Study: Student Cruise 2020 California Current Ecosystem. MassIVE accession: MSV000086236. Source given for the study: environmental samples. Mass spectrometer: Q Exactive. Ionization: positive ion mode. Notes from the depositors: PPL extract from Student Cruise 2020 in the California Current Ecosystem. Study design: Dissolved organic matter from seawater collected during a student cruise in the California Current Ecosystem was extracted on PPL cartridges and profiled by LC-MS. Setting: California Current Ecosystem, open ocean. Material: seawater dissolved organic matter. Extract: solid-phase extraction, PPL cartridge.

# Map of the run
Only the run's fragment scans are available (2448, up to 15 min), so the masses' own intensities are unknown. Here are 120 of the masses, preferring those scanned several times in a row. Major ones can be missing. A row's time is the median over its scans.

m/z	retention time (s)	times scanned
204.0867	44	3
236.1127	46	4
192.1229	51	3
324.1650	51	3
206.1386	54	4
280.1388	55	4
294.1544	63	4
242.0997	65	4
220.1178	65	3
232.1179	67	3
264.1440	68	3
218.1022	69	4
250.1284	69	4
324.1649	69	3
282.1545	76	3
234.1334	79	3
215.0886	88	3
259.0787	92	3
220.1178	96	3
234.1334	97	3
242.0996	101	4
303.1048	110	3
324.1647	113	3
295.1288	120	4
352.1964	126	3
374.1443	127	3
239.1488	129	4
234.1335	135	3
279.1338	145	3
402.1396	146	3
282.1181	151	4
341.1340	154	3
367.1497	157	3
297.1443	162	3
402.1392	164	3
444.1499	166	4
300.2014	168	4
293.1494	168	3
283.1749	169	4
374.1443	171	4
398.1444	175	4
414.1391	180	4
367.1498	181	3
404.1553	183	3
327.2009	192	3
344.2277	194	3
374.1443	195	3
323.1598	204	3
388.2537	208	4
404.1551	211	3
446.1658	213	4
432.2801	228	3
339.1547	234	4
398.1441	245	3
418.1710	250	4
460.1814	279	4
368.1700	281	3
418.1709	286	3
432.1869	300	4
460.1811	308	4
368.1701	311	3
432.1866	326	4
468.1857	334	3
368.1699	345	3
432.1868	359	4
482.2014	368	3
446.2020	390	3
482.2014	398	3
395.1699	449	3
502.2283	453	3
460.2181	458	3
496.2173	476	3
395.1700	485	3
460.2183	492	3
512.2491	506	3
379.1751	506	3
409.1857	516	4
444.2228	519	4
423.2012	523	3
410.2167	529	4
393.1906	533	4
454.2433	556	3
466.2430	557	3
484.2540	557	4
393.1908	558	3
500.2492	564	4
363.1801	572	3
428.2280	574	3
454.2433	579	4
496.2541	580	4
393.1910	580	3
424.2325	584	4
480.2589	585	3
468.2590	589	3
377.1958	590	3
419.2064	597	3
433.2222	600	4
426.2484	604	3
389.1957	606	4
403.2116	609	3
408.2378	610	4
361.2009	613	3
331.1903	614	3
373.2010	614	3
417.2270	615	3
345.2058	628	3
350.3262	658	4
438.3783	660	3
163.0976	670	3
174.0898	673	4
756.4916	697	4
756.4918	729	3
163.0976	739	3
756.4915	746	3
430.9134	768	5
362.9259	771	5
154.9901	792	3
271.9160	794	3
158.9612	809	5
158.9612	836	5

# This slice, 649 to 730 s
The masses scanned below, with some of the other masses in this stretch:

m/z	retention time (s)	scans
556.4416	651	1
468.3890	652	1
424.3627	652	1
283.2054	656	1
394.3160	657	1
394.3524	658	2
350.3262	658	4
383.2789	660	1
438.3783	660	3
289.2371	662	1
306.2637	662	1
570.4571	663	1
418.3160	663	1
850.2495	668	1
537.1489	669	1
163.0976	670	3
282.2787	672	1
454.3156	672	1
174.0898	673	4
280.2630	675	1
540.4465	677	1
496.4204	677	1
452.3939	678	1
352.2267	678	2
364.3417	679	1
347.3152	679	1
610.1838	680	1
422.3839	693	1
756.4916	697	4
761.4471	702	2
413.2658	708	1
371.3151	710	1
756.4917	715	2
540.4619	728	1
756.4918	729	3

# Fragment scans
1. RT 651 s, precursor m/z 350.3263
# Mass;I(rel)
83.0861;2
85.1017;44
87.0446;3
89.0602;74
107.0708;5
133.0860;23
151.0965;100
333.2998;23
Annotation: Tentatively 2-[2-(2-tridecoxyethoxy)ethoxy]ethanol, CCCCCCCCCCCCCOCCOCCOCCO or a related isomer (C19H40O4, [M+NH4]+). Class: Organooxygen compounds.
Assigned peaks:
85.1017 C6H13+
107.0708 C4H11O3+
151.0965 C6H15O4+
333.2998 C19H41O4+

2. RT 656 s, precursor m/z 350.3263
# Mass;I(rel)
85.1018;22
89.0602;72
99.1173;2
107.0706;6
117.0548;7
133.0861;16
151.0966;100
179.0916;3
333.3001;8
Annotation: Tentatively 2-[2-(2-tridecoxyethoxy)ethoxy]ethanol, CCCCCCCCCCCCCOCCOCCOCCO or a related isomer (C19H40O4, [M+NH4]+). Class: Organooxygen compounds.
Assigned peaks:
85.1018 C6H13+
107.0706 C4H11O3+
117.0548 C5H9O3+
151.0966 C6H15O4+
333.3001 C19H41O4+

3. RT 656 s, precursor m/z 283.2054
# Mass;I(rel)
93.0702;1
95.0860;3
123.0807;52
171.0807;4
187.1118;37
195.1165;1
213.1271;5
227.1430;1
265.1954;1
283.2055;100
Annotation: Ion formula C20H27O+; adduct and structure open.
Assigned peaks:
95.0860 C7H11+
123.0807 C8H11O+
171.0807 C12H11O+
187.1118 C13H15O+
213.1271 C15H17O+
283.2055 C20H27O+ precursor

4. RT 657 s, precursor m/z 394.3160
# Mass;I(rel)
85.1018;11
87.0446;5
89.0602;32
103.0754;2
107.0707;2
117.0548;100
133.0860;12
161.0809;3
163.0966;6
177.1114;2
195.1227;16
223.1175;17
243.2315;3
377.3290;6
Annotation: Likely formula C20H40O6 ([M+NH4]+, ion C20H44NO6+). Class: Carboxylic acids and derivatives.
Chance of each structure for C20H40O6 [M+NH4]+:
12% CCCCCCCCCCCOCCOCCOCCOCC(=O)OC (in silico)
88% none of these
Assigned peaks:
85.1018 C6H13+
87.0446 C4H7O2+
89.0602 C4H9O2+
117.0548 C5H9O3+
133.0860 C6H13O3+
163.0966 C7H15O4+
195.1227 C8H19O5+
223.1175 C9H19O6+

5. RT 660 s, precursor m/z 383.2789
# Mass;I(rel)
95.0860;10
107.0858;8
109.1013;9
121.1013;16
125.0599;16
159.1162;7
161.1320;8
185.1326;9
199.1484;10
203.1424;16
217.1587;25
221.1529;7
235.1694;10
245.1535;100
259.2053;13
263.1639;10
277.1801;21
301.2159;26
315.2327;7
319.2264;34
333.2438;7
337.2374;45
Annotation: Likely formula C22H38O5 ([M+H]+, ion C22H39O5+).

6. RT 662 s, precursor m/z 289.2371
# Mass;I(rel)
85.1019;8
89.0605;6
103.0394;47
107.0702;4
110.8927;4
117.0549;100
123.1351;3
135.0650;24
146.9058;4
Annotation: Likely formula C16H32O4 ([M+H]+, ion C16H33O4+).
Assigned peaks:
85.1019 C6H13+
103.0394 C4H7O3+
107.0702 C4H11O3+
117.0549 C5H9O3+
135.0650 C5H11O4+

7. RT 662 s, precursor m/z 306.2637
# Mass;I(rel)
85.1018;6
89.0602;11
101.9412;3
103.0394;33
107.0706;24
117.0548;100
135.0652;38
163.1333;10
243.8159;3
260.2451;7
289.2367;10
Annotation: Appears at about the same time as scan 6, and together they fit one molecule, C16H32O4, as [M+H]+ there and [M+NH4]+ here. So this ion is probably C16H36NO4+.
Assigned peaks:
85.1018 C6H13+
103.0394 C4H7O3+
107.0706 C4H11O3+
117.0548 C5H9O3+
135.0652 C5H11O4+
163.1333 C8H19O3+

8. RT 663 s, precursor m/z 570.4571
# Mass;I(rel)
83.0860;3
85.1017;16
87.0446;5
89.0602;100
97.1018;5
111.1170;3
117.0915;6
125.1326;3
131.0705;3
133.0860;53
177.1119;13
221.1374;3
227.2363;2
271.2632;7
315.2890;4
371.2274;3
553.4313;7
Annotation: Likely formula C29H60O9 ([M+NH4]+, ion C29H64NO9+). Class: Organooxygen compounds.
Chance of each structure for C29H60O9 [M+NH4]+:
24% CCCCCCCCCCCCCOCCOCCOCCOCCOCCOCCOCCOCCO
4% CCCCCCCCCCCCOCCOCCOCCOCCOCCOCCOCCOCCOC
3% CC(C)CCCCCCCCCCOCCOCCOCCOCCOCCOCCOCCOCCO
69% none of these
Assigned peaks:
85.1017 C6H13+
87.0446 C4H7O2+
89.0602 C4H9O2+
97.1018 C7H13+
117.0915 C6H13O2+
133.0860 C6H13O3+
177.1119 C8H17O4+
271.2632 C17H35O2+
553.4313 C29H61O9+

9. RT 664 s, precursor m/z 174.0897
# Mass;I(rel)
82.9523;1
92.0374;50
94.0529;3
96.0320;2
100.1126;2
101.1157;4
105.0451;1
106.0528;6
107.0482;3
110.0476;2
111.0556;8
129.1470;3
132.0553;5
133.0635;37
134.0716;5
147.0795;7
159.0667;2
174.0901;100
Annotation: Precursor loses HCN to 147.0795. By mass alone: 134.0716 C7H8N3+.

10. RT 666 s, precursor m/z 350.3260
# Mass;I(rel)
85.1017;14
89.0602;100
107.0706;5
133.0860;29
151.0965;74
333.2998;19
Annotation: Tentatively 2-[2-(2-tridecoxyethoxy)ethoxy]ethanol, CCCCCCCCCCCCCOCCOCCOCCO or a related isomer (C19H40O4, [M+NH4]+). Class: Organooxygen compounds.
Assigned peaks:
85.1017 C6H13+
107.0706 C4H11O3+
151.0965 C6H15O4+
333.2998 C19H41O4+

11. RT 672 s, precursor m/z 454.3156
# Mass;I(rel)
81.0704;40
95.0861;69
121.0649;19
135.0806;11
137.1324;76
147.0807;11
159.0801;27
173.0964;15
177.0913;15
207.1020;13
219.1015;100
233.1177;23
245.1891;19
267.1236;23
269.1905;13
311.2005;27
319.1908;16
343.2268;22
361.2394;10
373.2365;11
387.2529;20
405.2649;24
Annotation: Likely formula C25H40O6 ([M+NH4]+, ion C25H44NO6+).
Assigned peaks:
81.0704 C6H9+
95.0861 C7H11+
121.0649 C8H9O+
135.0806 C9H11O+
137.1324 C10H17+
147.0807 C10H11O+
159.0801 C11H11O+
173.0964 C12H13O+
177.0913 C11H13O2+
207.1020 C12H15O3+
219.1015 C13H15O3+
233.1177 C14H17O3+
267.1236 C14H19O5+
343.2268 C22H31O3+
361.2394 C22H33O4+
387.2529 C24H35O4+
405.2649 C24H37O5+

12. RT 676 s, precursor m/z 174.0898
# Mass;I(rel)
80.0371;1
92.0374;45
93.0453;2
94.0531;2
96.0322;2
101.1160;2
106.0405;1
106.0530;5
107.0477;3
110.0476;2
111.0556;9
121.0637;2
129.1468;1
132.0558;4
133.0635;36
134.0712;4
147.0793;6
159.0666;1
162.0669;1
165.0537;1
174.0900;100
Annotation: Precursor loses HCN to 147.0793. By mass alone: 134.0712 C7H8N3+, 132.0558 C7H6N3+.

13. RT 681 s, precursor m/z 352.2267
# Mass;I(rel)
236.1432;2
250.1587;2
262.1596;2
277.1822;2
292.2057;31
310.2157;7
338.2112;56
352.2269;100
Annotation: Ion formula C23H30NO2+; adduct and structure open.

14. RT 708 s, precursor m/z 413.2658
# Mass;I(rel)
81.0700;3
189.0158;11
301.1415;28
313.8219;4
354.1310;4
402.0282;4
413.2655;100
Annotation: Tentatively Dioctyl Phthalate, CCCCCCCCOC(=O)c1ccccc1C(=O)OCCCCCCCC or a related isomer (C24H38O4, [M+Na]+). Class: Benzene and substituted derivatives.
Assigned peaks:
81.0700 C6H9+
189.0158 C8H6NaO4+
301.1415 C16H22NaO4+
413.2655 C24H38NaO4+ precursor

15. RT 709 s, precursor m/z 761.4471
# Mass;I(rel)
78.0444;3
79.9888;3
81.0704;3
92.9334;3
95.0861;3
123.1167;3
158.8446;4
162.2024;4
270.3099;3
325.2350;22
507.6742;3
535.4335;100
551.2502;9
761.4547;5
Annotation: Probably SQDG 28:0, C37H70O12S, as [M+Na]+.
Assigned peaks:
325.2350 C17H34NaO4+
551.2502 C23H44NaO11S+
761.4547 C37H70NaO12S+ precursor

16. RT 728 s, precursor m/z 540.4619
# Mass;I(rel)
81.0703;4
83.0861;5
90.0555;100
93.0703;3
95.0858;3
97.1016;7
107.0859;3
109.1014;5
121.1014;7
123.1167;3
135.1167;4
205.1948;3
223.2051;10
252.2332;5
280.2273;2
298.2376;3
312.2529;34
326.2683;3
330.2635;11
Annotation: Likely formula C32H61NO5 ([M+H]+, ion C32H62NO5+). Class: Carboxylic acids and derivatives.
Assigned peaks:
81.0703 C6H9+
83.0861 C6H11+
90.0555 C3H8NO2+
97.1016 C7H13+
109.1014 C8H13+
121.1014 C9H13+
135.1167 C10H15+
252.2332 C16H30NO+

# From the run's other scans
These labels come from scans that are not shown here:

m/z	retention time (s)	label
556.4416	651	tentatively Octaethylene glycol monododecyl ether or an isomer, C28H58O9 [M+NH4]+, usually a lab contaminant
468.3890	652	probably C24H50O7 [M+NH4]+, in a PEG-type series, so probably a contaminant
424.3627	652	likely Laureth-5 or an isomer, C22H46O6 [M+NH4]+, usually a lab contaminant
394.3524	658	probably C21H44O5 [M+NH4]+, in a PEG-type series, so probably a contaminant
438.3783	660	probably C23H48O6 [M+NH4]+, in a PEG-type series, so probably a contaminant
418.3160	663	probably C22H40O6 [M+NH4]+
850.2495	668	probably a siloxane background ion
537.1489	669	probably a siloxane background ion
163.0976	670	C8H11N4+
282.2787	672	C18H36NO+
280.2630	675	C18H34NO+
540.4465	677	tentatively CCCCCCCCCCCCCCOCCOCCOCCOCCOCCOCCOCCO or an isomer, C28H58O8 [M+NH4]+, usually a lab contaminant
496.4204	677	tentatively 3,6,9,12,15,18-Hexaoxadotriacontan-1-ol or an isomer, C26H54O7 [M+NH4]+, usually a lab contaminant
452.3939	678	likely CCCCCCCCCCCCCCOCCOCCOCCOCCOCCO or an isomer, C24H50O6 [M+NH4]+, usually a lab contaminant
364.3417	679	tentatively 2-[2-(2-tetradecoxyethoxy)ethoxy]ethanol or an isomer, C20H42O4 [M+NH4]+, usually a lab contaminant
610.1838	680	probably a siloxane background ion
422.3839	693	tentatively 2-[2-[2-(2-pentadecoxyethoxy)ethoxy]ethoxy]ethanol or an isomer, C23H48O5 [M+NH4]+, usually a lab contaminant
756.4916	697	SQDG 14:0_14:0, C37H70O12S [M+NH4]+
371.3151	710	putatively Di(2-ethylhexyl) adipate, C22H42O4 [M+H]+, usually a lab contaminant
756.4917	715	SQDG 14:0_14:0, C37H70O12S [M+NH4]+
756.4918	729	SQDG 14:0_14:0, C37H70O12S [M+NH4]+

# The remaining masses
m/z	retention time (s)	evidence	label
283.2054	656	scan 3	C20H27O+
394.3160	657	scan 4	probably C20H40O6 [M+NH4]+
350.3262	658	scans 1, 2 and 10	tentatively 2-[2-(2-tridecoxyethoxy)ethoxy]ethanol or an isomer, C19H40O4 [M+NH4]+, usually a lab contaminant
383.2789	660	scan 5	probably C22H38O5 [M+H]+
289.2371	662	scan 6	probably C16H32O4 [M+H]+
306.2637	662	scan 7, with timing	probably [M+NH4]+ of the molecule that gives 289.2371 (C16H32O4)
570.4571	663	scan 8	probably C29H60O9 [M+NH4]+, in a PEG-type series, so probably a contaminant
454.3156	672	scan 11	probably C25H40O6 [M+NH4]+
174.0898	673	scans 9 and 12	no label
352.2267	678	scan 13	probably C23H30NO2+
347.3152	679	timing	probably [M+H]+ of the molecule that gives 364.3417 (tentatively 2-[2-(2-tetradecoxyethoxy)ethoxy]ethanol or an isomer), usually a lab contaminant
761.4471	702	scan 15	likely SQDG 28:0, C37H70O12S [M+Na]+
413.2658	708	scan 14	tentatively Dioctyl Phthalate or an isomer, C24H38O4 [M+Na]+, usually a lab contaminant
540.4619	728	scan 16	probably C32H61NO5 [M+H]+

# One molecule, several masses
- At 662 s, 2 masses probably come from one molecule, C16H32O4: 289.2371 [M+H]+ and 306.2637 [M+NH4]+.
- At 679 s, 2 masses probably come from one molecule, tentatively 2-[2-(2-tetradecoxyethoxy)ethoxy]ethanol or an isomer (C20H42O4), usually a lab contaminant: 364.3417 [M+NH4]+ and 347.3152 [M+H]+.